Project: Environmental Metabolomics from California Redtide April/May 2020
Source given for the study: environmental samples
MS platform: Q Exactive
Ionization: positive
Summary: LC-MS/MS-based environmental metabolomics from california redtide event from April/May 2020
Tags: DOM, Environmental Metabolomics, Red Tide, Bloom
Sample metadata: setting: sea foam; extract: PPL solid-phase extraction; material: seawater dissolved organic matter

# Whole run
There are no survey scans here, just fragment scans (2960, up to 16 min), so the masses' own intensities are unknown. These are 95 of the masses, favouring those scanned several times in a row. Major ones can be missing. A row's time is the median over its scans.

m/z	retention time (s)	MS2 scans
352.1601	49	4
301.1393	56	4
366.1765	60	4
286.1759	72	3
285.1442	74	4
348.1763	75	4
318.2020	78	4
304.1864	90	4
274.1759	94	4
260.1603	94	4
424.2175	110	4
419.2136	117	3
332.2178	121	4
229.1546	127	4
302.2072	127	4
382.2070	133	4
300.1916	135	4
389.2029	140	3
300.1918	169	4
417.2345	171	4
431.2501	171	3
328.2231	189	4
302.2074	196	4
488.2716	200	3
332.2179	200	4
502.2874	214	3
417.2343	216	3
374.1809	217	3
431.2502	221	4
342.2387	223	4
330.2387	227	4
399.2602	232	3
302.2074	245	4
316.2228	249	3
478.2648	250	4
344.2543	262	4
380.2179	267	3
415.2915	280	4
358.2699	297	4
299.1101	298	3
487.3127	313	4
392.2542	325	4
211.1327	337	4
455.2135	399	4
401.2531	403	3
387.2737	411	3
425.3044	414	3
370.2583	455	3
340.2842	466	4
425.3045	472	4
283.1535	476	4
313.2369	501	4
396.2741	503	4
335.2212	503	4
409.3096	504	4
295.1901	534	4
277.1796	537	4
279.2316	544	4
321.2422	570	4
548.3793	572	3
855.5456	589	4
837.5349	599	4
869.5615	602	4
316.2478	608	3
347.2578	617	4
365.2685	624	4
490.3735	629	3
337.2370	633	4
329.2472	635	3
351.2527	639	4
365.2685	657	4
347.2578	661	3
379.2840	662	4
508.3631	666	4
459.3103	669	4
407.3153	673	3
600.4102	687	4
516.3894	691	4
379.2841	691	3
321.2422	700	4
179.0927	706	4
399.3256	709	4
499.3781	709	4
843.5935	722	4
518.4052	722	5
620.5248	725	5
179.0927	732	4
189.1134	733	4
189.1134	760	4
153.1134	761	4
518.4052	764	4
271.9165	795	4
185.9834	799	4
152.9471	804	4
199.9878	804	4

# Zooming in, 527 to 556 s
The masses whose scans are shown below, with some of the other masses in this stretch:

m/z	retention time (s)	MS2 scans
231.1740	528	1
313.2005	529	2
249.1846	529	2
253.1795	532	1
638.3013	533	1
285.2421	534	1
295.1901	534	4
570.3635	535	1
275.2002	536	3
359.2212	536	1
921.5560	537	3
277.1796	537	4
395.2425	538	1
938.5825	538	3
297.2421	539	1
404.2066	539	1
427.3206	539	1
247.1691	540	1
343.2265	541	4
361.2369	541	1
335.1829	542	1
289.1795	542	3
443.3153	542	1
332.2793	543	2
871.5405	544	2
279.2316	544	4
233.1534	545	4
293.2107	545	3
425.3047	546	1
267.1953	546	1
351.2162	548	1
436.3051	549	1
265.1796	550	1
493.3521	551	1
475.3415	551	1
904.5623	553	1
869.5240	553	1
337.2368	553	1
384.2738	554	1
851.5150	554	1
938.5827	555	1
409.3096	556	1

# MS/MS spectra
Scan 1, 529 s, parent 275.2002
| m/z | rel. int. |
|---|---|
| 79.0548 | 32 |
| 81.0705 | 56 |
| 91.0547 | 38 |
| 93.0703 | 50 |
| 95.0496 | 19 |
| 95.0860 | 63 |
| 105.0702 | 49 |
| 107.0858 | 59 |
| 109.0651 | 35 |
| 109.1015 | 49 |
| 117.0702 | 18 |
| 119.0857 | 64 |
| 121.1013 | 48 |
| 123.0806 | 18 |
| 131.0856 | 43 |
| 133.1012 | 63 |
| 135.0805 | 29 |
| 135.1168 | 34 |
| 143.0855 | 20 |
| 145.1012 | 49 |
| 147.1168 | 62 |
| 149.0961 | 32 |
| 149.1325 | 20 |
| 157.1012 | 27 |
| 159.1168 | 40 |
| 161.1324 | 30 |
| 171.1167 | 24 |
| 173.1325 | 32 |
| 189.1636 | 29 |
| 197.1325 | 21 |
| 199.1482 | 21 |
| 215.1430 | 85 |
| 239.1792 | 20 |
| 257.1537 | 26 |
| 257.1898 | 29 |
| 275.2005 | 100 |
The ion is C18H27O2+. Likely class: Fatty Acyls.
Fragment ions: 275.2005 C18H27O2+ (precursor); 257.1898 C18H25O+; 239.1792 C18H23+; 215.1430 C15H19O+; 199.1482 C15H19+; 197.1325 C15H17+; 189.1636 C14H21+; 173.1325 C13H17+; 171.1167 C13H15+; 161.1324 C12H17+; 159.1168 C12H15+; 157.1012 C12H13+; 149.1325 C11H17+; 149.0961 C10H13O+; 143.0855 C11H11+; 135.1168 C10H15+; 135.0805 C9H11O+; 119.0857 C9H11+; 117.0702 C9H9+; 109.1015 C8H13+; 109.0651 C7H9O+; 107.0858 C8H11+; 105.0702 C8H9+; 95.0860 C7H11+; 95.0496 C6H7O+; 93.0703 C7H9+; 91.0547 C7H7+; 81.0705 C6H9+; 79.0548 C6H7+

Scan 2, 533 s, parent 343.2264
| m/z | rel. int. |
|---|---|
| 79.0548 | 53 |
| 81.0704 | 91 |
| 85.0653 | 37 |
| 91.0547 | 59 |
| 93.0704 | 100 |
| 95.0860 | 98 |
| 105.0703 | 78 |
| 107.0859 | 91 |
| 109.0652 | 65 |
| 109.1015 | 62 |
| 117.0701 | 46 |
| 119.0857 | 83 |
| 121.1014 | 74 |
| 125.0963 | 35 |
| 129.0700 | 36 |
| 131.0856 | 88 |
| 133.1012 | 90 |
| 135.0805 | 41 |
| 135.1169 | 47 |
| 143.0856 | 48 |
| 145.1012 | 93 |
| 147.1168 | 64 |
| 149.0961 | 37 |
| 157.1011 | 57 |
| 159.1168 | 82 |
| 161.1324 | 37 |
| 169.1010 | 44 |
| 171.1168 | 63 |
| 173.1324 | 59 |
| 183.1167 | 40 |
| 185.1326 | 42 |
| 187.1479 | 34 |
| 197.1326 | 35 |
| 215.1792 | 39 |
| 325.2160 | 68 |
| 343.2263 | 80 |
The ion is C22H31O3+.
Fragment ions: 343.2263 C22H31O3+ (precursor); 325.2160 C22H29O2+; 215.1792 C16H23+; 197.1326 C15H17+; 187.1479 C14H19+; 185.1326 C14H17+; 183.1167 C14H15+; 173.1324 C13H17+; 171.1168 C13H15+; 169.1010 C13H13+; 161.1324 C12H17+; 159.1168 C12H15+; 157.1011 C12H13+; 149.0961 C10H13O+; 143.0856 C11H11+; 135.1169 C10H15+; 135.0805 C9H11O+; 129.0700 C10H9+; 125.0963 C8H13O+; 119.0857 C9H11+; 117.0701 C9H9+; 109.1015 C8H13+; 109.0652 C7H9O+; 107.0859 C8H11+; 105.0703 C8H9+; 95.0860 C7H11+; 93.0704 C7H9+; 91.0547 C7H7+; 85.0653 C5H9O+; 81.0704 C6H9+; 79.0548 C6H7+

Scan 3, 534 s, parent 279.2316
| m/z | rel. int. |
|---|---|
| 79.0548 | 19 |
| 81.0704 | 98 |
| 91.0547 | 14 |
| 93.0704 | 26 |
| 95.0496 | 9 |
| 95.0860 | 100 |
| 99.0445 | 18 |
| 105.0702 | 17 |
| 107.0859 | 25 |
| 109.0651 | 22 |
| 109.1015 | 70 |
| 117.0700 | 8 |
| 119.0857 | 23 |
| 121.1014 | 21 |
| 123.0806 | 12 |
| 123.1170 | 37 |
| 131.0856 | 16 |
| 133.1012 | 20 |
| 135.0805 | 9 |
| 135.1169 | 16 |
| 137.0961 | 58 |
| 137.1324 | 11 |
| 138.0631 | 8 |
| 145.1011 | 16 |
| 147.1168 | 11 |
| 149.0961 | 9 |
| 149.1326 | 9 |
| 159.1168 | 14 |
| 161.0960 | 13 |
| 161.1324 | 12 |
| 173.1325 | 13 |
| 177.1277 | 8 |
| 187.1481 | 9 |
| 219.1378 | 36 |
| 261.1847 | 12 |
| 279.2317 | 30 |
Tentative: FA 18:3 (C18H30O2, [M+H]+). (fatty acid).
Fragment ions: 279.2317 C18H31O2+ (precursor); 177.1277 C12H17O+; 161.1324 C12H17+; 149.1326 C11H17+; 149.0961 C10H13O+; 137.1324 C10H17+; 137.0961 C9H13O+; 135.1169 C10H15+; 123.1170 C9H15+; 119.0857 C9H11+; 117.0700 C9H9+; 109.1015 C8H13+; 109.0651 C7H9O+; 107.0859 C8H11+; 105.0702 C8H9+; 95.0860 C7H11+; 93.0704 C7H9+; 91.0547 C7H7+; 81.0704 C6H9+; 79.0548 C6H7+

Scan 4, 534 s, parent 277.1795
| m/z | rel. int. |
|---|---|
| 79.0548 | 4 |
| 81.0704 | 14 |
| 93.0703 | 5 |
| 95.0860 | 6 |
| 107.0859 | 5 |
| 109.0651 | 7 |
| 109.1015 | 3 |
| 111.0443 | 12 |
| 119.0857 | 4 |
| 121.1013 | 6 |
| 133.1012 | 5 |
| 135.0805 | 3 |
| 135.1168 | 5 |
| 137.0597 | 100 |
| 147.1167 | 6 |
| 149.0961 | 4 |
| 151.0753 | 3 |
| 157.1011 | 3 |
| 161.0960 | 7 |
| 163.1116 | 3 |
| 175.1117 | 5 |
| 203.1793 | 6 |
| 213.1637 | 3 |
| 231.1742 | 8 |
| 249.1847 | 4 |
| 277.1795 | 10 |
The ion is C17H25O3+.
Fragment ions: 277.1795 C17H25O3+ (precursor); 249.1847 C16H25O2+; 231.1742 C16H23O+; 203.1793 C15H23+; 175.1117 C12H15O+; 161.0960 C11H13O+; 149.0961 C10H13O+; 137.0597 C8H9O2+; 135.1168 C10H15+; 119.0857 C9H11+; 111.0443 C6H7O2+; 109.0651 C7H9O+; 107.0859 C8H11+; 95.0860 C7H11+; 93.0703 C7H9+; 81.0704 C6H9+

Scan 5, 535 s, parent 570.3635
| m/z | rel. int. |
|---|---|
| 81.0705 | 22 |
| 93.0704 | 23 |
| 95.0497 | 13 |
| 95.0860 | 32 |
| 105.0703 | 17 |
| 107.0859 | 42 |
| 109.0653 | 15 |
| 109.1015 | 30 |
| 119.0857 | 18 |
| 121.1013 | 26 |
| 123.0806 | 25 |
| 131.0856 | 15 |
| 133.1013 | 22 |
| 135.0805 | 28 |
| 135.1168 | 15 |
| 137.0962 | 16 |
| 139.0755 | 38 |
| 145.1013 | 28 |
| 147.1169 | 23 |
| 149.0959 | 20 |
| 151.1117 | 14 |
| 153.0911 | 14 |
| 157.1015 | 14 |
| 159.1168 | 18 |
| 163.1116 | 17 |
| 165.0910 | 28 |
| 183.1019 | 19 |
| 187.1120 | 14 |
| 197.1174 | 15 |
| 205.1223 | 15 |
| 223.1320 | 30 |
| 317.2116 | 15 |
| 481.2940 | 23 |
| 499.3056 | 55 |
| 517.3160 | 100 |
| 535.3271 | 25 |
Ion formula probably C30H52NO9+.
Fragment ions: 535.3271 C30H47O8+; 517.3160 C30H45O7+; 499.3056 C30H43O6+; 481.2940 C30H41O5+; 317.2116 C20H29O3+; 205.1223 C13H17O2+; 197.1174 C11H17O3+; 187.1120 C13H15O+; 183.1019 C10H15O3+; 165.0910 C10H13O2+; 163.1116 C11H15O+; 159.1168 C12H15+; 157.1015 C12H13+; 153.0911 C9H13O2+; 151.1117 C10H15O+; 149.0959 C10H13O+; 139.0755 C8H11O2+; 137.0962 C9H13O+; 135.1168 C10H15+; 135.0805 C9H11O+; 119.0857 C9H11+; 109.1015 C8H13+; 109.0653 C7H9O+; 107.0859 C8H11+; 105.0703 C8H9+; 95.0860 C7H11+; 95.0497 C6H7O+; 93.0704 C7H9+; 81.0705 C6H9+

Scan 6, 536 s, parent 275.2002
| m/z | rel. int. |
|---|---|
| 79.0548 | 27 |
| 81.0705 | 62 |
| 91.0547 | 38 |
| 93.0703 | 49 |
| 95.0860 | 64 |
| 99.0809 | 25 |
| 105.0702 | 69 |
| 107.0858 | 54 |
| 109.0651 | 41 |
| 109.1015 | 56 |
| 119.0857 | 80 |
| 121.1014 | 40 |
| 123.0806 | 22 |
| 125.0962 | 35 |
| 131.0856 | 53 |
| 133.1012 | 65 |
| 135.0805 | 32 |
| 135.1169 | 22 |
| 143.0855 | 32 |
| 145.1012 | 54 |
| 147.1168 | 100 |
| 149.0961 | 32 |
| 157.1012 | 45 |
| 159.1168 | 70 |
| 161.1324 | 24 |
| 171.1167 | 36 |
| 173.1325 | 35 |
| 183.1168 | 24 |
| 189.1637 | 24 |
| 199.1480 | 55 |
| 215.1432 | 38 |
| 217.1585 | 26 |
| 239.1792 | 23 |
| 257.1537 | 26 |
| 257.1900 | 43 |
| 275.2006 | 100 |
The ion is C18H27O2+. Likely class: Fatty Acyls.
Fragment ions: 275.2006 C18H27O2+ (precursor); 257.1900 C18H25O+; 239.1792 C18H23+; 217.1585 C15H21O+; 215.1432 C15H19O+; 199.1480 C15H19+; 189.1637 C14H21+; 173.1325 C13H17+; 171.1167 C13H15+; 161.1324 C12H17+; 159.1168 C12H15+; 157.1012 C12H13+; 149.0961 C10H13O+; 143.0855 C11H11+; 135.1169 C10H15+; 135.0805 C9H11O+; 125.0962 C8H13O+; 119.0857 C9H11+; 109.1015 C8H13+; 109.0651 C7H9O+; 107.0858 C8H11+; 105.0702 C8H9+; 99.0809 C6H11O+; 95.0860 C7H11+; 93.0703 C7H9+; 91.0547 C7H7+; 81.0705 C6H9+; 79.0548 C6H7+

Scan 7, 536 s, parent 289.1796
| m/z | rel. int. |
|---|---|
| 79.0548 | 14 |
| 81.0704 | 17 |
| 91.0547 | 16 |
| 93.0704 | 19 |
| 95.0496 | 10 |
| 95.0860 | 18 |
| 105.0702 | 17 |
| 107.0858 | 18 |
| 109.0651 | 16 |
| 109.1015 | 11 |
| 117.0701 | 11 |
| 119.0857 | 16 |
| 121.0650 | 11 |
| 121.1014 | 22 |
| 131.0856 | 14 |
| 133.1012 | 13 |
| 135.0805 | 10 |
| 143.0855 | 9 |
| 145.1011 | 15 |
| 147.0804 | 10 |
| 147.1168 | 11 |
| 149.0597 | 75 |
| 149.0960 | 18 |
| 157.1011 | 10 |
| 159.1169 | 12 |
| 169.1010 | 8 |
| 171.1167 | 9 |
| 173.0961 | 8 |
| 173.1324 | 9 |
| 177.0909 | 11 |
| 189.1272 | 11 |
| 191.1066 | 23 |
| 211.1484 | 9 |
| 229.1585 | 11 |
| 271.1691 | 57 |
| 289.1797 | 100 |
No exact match. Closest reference: FA 18:4+1O, CCC=CCC1C(=O)C=CC1CCCCCCCC(=O)O ([M+H-H2O]+ 275.2006), shifted by +13.9793 (+O -H2). Ion formula C18H25O3+. Treat the relationship as a lead only.
Fragment ions: 289.1797 C18H25O3+ (precursor); 271.1691 C18H23O2+; 177.0909 C11H13O2+; 173.1324 C13H17+; 173.0961 C12H13O+; 171.1167 C13H15+; 159.1169 C12H15+; 157.1011 C12H13+; 149.0960 C10H13O+; 149.0597 C9H9O2+; 147.0804 C10H11O+; 143.0855 C11H11+; 135.0805 C9H11O+; 121.0650 C8H9O+; 119.0857 C9H11+; 117.0701 C9H9+; 109.1015 C8H13+; 109.0651 C7H9O+; 107.0858 C8H11+; 105.0702 C8H9+; 95.0860 C7H11+; 95.0496 C6H7O+; 93.0704 C7H9+; 91.0547 C7H7+; 81.0704 C6H9+; 79.0548 C6H7+

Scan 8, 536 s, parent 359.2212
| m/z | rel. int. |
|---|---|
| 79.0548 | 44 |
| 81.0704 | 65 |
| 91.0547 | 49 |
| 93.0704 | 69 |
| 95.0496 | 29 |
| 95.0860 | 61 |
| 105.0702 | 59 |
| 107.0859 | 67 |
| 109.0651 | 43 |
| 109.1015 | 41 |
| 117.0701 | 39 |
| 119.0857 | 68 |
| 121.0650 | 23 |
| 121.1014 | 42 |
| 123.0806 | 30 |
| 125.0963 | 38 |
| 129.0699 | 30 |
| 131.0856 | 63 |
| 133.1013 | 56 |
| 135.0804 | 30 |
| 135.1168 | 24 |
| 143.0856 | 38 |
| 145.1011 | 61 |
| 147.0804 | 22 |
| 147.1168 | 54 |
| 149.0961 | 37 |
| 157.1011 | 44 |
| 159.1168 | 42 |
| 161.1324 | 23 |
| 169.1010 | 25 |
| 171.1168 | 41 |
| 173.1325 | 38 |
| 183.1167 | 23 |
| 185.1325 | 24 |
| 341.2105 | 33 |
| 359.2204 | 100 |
The ion is C22H31O4+.
Fragment ions: 359.2204 C22H31O4+ (precursor); 341.2105 C22H29O3+; 185.1325 C14H17+; 183.1167 C14H15+; 173.1325 C13H17+; 171.1168 C13H15+; 169.1010 C13H13+; 161.1324 C12H17+; 159.1168 C12H15+; 157.1011 C12H13+; 149.0961 C10H13O+; 147.0804 C10H11O+; 143.0856 C11H11+; 135.1168 C10H15+; 135.0804 C9H11O+; 129.0699 C10H9+; 125.0963 C8H13O+; 121.0650 C8H9O+; 119.0857 C9H11+; 117.0701 C9H9+; 109.1015 C8H13+; 109.0651 C7H9O+; 107.0859 C8H11+; 105.0702 C8H9+; 95.0860 C7H11+; 95.0496 C6H7O+; 93.0704 C7H9+; 91.0547 C7H7+; 81.0704 C6H9+; 79.0548 C6H7+

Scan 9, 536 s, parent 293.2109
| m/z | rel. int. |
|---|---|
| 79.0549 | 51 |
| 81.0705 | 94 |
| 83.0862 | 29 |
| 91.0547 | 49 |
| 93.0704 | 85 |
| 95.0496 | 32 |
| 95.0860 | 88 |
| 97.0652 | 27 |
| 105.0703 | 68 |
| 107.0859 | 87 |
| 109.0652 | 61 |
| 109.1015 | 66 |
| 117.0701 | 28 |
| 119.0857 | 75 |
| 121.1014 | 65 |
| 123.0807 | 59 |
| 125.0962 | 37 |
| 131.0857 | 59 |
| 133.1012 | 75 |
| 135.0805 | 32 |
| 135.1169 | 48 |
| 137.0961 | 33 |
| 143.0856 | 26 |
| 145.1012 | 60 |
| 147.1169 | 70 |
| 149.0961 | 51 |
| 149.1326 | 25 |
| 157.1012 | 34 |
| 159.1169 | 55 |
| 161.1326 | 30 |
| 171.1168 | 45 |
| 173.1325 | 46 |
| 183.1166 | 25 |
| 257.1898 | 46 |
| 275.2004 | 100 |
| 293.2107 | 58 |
The ion is C18H29O3+. Likely class: Fatty Acyls.
Fragment ions: 293.2107 C18H29O3+ (precursor); 275.2004 C18H27O2+; 257.1898 C18H25O+; 173.1325 C13H17+; 161.1326 C12H17+; 159.1169 C12H15+; 157.1012 C12H13+; 149.1326 C11H17+; 149.0961 C10H13O+; 143.0856 C11H11+; 137.0961 C9H13O+; 135.1169 C10H15+; 135.0805 C9H11O+; 125.0962 C8H13O+; 119.0857 C9H11+; 117.0701 C9H9+; 109.1015 C8H13+; 109.0652 C7H9O+; 107.0859 C8H11+; 105.0703 C8H9+; 97.0652 C6H9O+; 95.0860 C7H11+; 95.0496 C6H7O+; 93.0704 C7H9+; 91.0547 C7H7+; 83.0862 C6H11+; 81.0705 C6H9+; 79.0549 C6H7+

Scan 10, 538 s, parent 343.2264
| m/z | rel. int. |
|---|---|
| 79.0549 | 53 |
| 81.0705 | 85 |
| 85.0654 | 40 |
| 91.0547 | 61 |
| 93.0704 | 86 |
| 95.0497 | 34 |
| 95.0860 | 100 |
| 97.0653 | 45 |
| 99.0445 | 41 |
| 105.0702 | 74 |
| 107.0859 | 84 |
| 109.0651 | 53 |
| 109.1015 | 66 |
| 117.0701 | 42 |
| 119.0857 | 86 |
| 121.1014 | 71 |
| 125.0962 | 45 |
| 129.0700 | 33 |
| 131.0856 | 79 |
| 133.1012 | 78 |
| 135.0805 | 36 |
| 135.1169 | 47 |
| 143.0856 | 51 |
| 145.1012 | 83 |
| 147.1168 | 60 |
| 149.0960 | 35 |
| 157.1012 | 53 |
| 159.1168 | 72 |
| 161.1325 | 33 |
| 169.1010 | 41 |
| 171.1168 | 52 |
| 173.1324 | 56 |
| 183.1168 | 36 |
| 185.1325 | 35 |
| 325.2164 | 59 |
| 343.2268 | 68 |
The ion is C22H31O3+.
Fragment ions: 343.2268 C22H31O3+ (precursor); 325.2164 C22H29O2+; 185.1325 C14H17+; 183.1168 C14H15+; 173.1324 C13H17+; 171.1168 C13H15+; 169.1010 C13H13+; 161.1325 C12H17+; 159.1168 C12H15+; 157.1012 C12H13+; 149.0960 C10H13O+; 143.0856 C11H11+; 135.1169 C10H15+; 135.0805 C9H11O+; 129.0700 C10H9+; 125.0962 C8H13O+; 119.0857 C9H11+; 117.0701 C9H9+; 109.1015 C8H13+; 109.0651 C7H9O+; 107.0859 C8H11+; 105.0702 C8H9+; 99.0445 C5H7O2+; 97.0653 C6H9O+; 95.0860 C7H11+; 95.0497 C6H7O+; 93.0704 C7H9+; 91.0547 C7H7+; 85.0654 C5H9O+; 81.0705 C6H9+; 79.0549 C6H7+

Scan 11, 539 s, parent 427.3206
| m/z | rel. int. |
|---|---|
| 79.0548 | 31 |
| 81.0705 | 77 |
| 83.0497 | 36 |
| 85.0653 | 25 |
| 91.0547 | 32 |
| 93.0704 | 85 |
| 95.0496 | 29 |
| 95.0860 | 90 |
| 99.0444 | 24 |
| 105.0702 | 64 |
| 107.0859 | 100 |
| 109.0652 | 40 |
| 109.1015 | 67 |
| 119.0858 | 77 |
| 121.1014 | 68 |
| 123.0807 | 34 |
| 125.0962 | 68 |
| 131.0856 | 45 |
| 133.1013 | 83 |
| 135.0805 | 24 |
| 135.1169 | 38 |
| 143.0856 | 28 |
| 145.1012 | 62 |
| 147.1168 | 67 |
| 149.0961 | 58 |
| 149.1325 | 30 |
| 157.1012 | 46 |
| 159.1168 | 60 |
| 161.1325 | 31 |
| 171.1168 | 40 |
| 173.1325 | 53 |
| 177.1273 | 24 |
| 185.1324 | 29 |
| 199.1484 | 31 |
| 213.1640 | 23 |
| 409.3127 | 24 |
The ion is C28H43O3+.
Fragment ions: 213.1640 C16H21+; 199.1484 C15H19+; 185.1324 C14H17+; 177.1273 C12H17O+; 173.1325 C13H17+; 171.1168 C13H15+; 161.1325 C12H17+; 159.1168 C12H15+; 157.1012 C12H13+; 149.1325 C11H17+; 149.0961 C10H13O+; 143.0856 C11H11+; 135.1169 C10H15+; 135.0805 C9H11O+; 125.0962 C8H13O+; 119.0858 C9H11+; 109.1015 C8H13+; 109.0652 C7H9O+; 107.0859 C8H11+; 105.0702 C8H9+; 99.0444 C5H7O2+; 95.0860 C7H11+; 95.0496 C6H7O+; 93.0704 C7H9+; 91.0547 C7H7+; 85.0653 C5H9O+; 83.0497 C5H7O+; 81.0705 C6H9+; 79.0548 C6H7+

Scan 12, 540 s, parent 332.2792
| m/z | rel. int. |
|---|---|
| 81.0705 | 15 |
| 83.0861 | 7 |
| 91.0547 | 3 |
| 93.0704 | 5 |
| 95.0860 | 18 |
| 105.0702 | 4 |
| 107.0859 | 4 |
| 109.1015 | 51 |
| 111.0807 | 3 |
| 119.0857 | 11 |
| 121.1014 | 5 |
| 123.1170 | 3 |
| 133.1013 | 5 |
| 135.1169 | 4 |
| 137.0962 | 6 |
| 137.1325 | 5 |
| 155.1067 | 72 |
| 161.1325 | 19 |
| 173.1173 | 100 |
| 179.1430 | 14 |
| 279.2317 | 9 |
Ion C18H38NO4+, likely [M+NH4]+ of C18H34O4; structure open. Likely class: Fatty Acyls.
Fragment ions: 279.2317 C18H31O2+; 179.1430 C12H19O+; 173.1173 C9H17O3+; 161.1325 C12H17+; 155.1067 C9H15O2+; 137.1325 C10H17+; 137.0962 C9H13O+; 135.1169 C10H15+; 119.0857 C9H11+; 109.1015 C8H13+; 105.0702 C8H9+; 95.0860 C7H11+; 93.0704 C7H9+; 83.0861 C6H11+; 81.0705 C6H9+

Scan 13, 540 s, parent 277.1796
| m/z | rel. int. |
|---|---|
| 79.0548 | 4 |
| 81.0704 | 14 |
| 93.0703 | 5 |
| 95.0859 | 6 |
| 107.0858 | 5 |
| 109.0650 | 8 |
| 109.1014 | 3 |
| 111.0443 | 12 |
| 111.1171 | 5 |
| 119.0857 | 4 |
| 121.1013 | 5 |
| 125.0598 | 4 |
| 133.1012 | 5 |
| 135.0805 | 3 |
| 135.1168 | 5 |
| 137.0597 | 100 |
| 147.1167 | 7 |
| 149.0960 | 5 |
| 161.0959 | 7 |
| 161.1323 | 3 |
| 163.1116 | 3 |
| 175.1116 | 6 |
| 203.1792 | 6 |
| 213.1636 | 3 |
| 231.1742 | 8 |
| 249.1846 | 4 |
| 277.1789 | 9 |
The ion is C17H25O3+.
Fragment ions: 277.1789 C17H25O3+ (precursor); 231.1742 C16H23O+; 203.1792 C15H23+; 175.1116 C12H15O+; 161.0959 C11H13O+; 149.0960 C10H13O+; 137.0597 C8H9O2+; 135.1168 C10H15+; 119.0857 C9H11+; 111.1171 C8H15+; 111.0443 C6H7O2+; 109.0650 C7H9O+; 107.0858 C8H11+; 95.0859 C7H11+; 93.0703 C7H9+; 81.0704 C6H9+

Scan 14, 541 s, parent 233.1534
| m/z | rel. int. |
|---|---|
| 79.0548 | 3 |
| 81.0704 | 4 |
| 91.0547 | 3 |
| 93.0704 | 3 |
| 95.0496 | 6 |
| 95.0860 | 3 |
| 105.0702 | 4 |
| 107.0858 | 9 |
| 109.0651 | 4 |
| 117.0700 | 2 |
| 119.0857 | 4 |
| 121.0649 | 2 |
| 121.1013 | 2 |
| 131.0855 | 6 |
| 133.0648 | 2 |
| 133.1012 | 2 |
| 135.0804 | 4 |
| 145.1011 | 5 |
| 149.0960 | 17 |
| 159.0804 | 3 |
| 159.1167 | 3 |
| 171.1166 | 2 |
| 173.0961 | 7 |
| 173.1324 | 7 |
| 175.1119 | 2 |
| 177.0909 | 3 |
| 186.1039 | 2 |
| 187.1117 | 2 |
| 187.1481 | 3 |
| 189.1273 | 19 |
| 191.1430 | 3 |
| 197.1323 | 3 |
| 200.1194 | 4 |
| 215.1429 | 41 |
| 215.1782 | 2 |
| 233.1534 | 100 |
The ion is C15H21O2+.
Fragment ions: 233.1534 C15H21O2+ (precursor); 215.1429 C15H19O+; 200.1194 C14H16O+•; 197.1323 C15H17+; 191.1430 C13H19O+; 189.1273 C13H17O+; 187.1481 C14H19+; 187.1117 C13H15O+; 177.0909 C11H13O2+; 175.1119 C12H15O+; 173.1324 C13H17+; 173.0961 C12H13O+; 159.1167 C12H15+; 159.0804 C11H11O+; 149.0960 C10H13O+; 135.0804 C9H11O+; 133.0648 C9H9O+; 121.0649 C8H9O+; 119.0857 C9H11+; 117.0700 C9H9+; 109.0651 C7H9O+; 107.0858 C8H11+; 105.0702 C8H9+; 95.0860 C7H11+; 95.0496 C6H7O+; 93.0704 C7H9+; 91.0547 C7H7+; 81.0704 C6H9+; 79.0548 C6H7+

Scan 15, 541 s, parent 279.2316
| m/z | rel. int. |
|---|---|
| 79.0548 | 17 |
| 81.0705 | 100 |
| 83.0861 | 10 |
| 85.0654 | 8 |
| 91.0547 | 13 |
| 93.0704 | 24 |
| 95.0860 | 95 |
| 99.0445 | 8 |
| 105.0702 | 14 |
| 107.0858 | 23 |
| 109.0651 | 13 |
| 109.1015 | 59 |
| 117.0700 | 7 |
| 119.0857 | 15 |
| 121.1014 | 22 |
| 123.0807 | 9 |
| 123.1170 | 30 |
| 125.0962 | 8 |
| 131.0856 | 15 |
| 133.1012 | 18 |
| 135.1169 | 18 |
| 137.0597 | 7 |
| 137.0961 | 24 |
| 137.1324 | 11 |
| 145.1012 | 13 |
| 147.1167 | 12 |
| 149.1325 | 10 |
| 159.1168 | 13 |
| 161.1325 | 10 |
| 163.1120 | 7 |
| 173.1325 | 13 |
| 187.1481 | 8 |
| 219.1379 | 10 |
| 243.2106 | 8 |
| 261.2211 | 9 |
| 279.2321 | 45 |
Appears at about the same time as scan 12, and the two masses fit one molecule, C18H34O4, as [M+NH4]+ there and [M+H-2H2O]+ here. That would make the ion C18H31O2+.
Fragment ions: 279.2321 C18H31O2+ (precursor); 261.2211 C18H29O+; 243.2106 C18H27+; 163.1120 C11H15O+; 161.1325 C12H17+; 149.1325 C11H17+; 137.1324 C10H17+; 137.0961 C9H13O+; 137.0597 C8H9O2+; 135.1169 C10H15+; 125.0962 C8H13O+; 123.1170 C9H15+; 119.0857 C9H11+; 117.0700 C9H9+; 109.1015 C8H13+; 109.0651 C7H9O+; 107.0858 C8H11+; 105.0702 C8H9+; 99.0445 C5H7O2+; 95.0860 C7H11+; 93.0704 C7H9+; 91.0547 C7H7+; 85.0654 C5H9O+; 83.0861 C6H11+; 81.0705 C6H9+; 79.0548 C6H7+

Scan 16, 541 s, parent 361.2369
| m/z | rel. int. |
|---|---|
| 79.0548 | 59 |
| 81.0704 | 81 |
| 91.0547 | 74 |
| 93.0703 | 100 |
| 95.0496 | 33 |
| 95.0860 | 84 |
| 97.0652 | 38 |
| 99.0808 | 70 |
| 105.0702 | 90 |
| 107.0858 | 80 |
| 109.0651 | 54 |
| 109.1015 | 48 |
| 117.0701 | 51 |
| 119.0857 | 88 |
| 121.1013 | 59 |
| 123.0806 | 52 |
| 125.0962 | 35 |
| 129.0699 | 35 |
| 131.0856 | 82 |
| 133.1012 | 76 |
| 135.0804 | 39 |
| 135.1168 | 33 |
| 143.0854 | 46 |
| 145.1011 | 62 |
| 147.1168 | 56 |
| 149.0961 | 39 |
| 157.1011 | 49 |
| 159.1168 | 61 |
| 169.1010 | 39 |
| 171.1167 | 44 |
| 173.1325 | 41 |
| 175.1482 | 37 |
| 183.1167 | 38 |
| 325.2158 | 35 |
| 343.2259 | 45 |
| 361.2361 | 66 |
The ion is C22H33O4+.
Fragment ions: 361.2361 C22H33O4+ (precursor); 343.2259 C22H31O3+; 325.2158 C22H29O2+; 183.1167 C14H15+; 175.1482 C13H19+; 173.1325 C13H17+; 171.1167 C13H15+; 169.1010 C13H13+; 159.1168 C12H15+; 157.1011 C12H13+; 149.0961 C10H13O+; 143.0854 C11H11+; 135.1168 C10H15+; 135.0804 C9H11O+; 129.0699 C10H9+; 125.0962 C8H13O+; 119.0857 C9H11+; 117.0701 C9H9+; 109.1015 C8H13+; 109.0651 C7H9O+; 107.0858 C8H11+; 105.0702 C8H9+; 99.0808 C6H11O+; 97.0652 C6H9O+; 95.0860 C7H11+; 95.0496 C6H7O+; 93.0703 C7H9+; 91.0547 C7H7+; 81.0704 C6H9+; 79.0548 C6H7+

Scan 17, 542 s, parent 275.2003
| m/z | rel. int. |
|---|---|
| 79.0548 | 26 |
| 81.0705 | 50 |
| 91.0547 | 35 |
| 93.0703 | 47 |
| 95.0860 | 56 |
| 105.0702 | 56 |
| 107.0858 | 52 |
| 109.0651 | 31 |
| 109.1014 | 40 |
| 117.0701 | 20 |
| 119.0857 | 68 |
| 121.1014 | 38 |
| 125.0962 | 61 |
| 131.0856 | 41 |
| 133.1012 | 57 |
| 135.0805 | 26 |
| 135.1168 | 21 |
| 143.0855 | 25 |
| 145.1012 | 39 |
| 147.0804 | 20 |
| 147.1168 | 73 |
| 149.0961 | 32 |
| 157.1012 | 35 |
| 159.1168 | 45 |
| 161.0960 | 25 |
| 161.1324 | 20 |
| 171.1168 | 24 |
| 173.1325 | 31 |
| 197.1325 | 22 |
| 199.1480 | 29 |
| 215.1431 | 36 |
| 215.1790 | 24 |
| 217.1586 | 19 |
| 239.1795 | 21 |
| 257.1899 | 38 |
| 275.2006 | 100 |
The ion is C18H27O2+. Likely class: Fatty Acyls.
Fragment ions: 275.2006 C18H27O2+ (precursor); 257.1899 C18H25O+; 239.1795 C18H23+; 217.1586 C15H21O+; 215.1790 C16H23+; 215.1431 C15H19O+; 199.1480 C15H19+; 197.1325 C15H17+; 173.1325 C13H17+; 171.1168 C13H15+; 161.1324 C12H17+; 161.0960 C11H13O+; 159.1168 C12H15+; 157.1012 C12H13+; 149.0961 C10H13O+; 147.0804 C10H11O+; 143.0855 C11H11+; 135.1168 C10H15+; 135.0805 C9H11O+; 125.0962 C8H13O+; 119.0857 C9H11+; 117.0701 C9H9+; 109.1014 C8H13+; 109.0651 C7H9O+; 107.0858 C8H11+; 105.0702 C8H9+; 95.0860 C7H11+; 93.0703 C7H9+; 91.0547 C7H7+; 81.0705 C6H9+; 79.0548 C6H7+

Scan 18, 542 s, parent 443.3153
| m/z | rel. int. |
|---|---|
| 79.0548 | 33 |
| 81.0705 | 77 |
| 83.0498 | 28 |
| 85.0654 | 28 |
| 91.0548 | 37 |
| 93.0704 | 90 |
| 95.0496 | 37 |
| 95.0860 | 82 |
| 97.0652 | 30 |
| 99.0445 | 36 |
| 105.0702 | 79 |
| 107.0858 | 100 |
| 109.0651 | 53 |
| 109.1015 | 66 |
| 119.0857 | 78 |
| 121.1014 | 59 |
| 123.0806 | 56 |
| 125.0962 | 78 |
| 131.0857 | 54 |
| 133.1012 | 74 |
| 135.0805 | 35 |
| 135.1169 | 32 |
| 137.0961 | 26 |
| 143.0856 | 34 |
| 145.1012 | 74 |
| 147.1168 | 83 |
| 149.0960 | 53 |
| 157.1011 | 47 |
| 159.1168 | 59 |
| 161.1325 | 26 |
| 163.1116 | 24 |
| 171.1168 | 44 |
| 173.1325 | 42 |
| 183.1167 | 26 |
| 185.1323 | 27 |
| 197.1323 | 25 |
Ion C28H43O4+, likely [M+H]+ of C28H42O4; structure open.
Fragment ions: 197.1323 C15H17+; 185.1323 C14H17+; 183.1167 C14H15+; 173.1325 C13H17+; 171.1168 C13H15+; 163.1116 C11H15O+; 161.1325 C12H17+; 159.1168 C12H15+; 157.1011 C12H13+; 149.0960 C10H13O+; 143.0856 C11H11+; 137.0961 C9H13O+; 135.1169 C10H15+; 135.0805 C9H11O+; 125.0962 C8H13O+; 119.0857 C9H11+; 109.1015 C8H13+; 109.0651 C7H9O+; 107.0858 C8H11+; 105.0702 C8H9+; 99.0445 C5H7O2+; 97.0652 C6H9O+; 95.0860 C7H11+; 95.0496 C6H7O+; 93.0704 C7H9+; 91.0548 C7H7+; 85.0654 C5H9O+; 83.0498 C5H7O+; 81.0705 C6H9+; 79.0548 C6H7+

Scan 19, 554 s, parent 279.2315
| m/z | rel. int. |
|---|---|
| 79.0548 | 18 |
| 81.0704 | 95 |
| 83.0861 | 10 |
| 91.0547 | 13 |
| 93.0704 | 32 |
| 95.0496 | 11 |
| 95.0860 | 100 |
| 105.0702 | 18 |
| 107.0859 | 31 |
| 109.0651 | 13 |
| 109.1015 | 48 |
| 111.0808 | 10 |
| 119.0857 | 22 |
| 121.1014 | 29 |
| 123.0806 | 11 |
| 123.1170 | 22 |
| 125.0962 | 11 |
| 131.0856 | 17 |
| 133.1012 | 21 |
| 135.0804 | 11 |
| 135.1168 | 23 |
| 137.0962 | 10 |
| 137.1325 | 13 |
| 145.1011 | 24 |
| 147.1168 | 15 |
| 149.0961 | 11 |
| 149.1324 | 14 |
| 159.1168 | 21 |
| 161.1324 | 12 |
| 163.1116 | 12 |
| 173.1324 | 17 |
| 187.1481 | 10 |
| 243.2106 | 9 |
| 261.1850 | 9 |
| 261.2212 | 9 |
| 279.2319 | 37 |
This mass peaks at the same time as that of scan 12, and together they fit one molecule, C18H34O4, as [M+NH4]+ there and [M+H-2H2O]+ here. Going by this scan only: Probably FA 18:3, C18H30O2, as [M+H]+.
Fragment ions: 279.2319 C18H31O2+ (precursor); 261.2212 C18H29O+; 243.2106 C18H27+; 163.1116 C11H15O+; 161.1324 C12H17+; 149.1324 C11H17+; 149.0961 C10H13O+; 137.1325 C10H17+; 137.0962 C9H13O+; 135.1168 C10H15+; 135.0804 C9H11O+; 125.0962 C8H13O+; 123.1170 C9H15+; 119.0857 C9H11+; 111.0808 C7H11O+; 109.1015 C8H13+; 109.0651 C7H9O+; 107.0859 C8H11+; 105.0702 C8H9+; 95.0860 C7H11+; 95.0496 C6H7O+; 93.0704 C7H9+; 91.0547 C7H7+; 83.0861 C6H11+; 81.0704 C6H9+; 79.0548 C6H7+

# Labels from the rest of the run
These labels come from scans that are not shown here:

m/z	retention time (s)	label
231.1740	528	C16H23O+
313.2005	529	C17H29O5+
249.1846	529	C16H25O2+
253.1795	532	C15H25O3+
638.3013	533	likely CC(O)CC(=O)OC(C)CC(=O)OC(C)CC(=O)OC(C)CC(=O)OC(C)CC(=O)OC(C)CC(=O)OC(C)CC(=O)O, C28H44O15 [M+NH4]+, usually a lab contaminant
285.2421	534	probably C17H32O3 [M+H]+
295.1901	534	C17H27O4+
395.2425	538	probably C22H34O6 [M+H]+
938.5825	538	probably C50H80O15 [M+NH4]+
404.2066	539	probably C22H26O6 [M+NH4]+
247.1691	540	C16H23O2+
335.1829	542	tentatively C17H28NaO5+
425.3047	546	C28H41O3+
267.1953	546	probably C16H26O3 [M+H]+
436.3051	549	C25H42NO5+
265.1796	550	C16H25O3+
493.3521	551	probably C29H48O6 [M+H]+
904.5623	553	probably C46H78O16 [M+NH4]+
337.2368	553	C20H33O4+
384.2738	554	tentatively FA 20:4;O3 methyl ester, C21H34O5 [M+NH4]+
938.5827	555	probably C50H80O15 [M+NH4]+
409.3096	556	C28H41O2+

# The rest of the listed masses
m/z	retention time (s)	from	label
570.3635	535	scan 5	tentatively C30H52NO9+
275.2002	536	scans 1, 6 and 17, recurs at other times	C18H27O2+ (perhaps background, or a peak's tail)
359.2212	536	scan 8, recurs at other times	C22H31O4+ (perhaps background, or a peak's tail)
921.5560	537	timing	probably [M+H]+ of the molecule that gives 938.5825 (C50H80O15)
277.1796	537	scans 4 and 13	C17H25O3+
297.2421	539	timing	probably [M+H-H2O]+ of the molecule that gives 332.2793 (C18H34O4)
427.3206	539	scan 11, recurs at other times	C28H43O3+ (perhaps background, or a peak's tail)
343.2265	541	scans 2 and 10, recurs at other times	C22H31O3+ (perhaps background, or a peak's tail)
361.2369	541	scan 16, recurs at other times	C22H33O4+ (perhaps background, or a peak's tail)
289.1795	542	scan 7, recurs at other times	C18H25O3+ (perhaps background, or a peak's tail)
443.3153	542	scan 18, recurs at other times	probably C28H42O4 [M+H]+ (perhaps background, or a peak's tail)
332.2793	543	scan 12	probably C18H34O4 [M+NH4]+
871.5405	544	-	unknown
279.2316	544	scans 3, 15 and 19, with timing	likely FA 18:3, C18H30O2 [M+H]+, though it may just be [M+H-2H2O]+ of the molecule that gives 332.2793 (C18H34O4)
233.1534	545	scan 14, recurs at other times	C15H21O2+ (perhaps background, or a peak's tail)
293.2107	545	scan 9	C18H29O3+
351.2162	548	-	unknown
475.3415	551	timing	probably [M+H-H2O]+ of the molecule that gives 493.3521 (C29H48O6)
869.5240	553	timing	probably [M+H-H2O]+ of the molecule that gives 904.5623 (C46H78O16)
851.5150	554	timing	probably [M+H-2H2O]+ of the molecule that gives 904.5623 (C46H78O16)

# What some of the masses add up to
- At 538 s, 2 masses probably come from one molecule, C50H80O15: 938.5825 [M+NH4]+ and 921.5560 [M+H]+.
- At 543 s, 2 masses probably come from one molecule, C18H34O4: 332.2793 [M+NH4]+ and 297.2421 [M+H-H2O]+.
- At 551 s, 2 masses probably come from one molecule, C29H48O6: 493.3521 [M+H]+ and 475.3415 [M+H-H2O]+.
- At 553 s, 3 masses probably come from one molecule, C46H78O16: 904.5623 [M+NH4]+, 869.5240 [M+H-H2O]+ and 851.5150 [M+H-2H2O]+.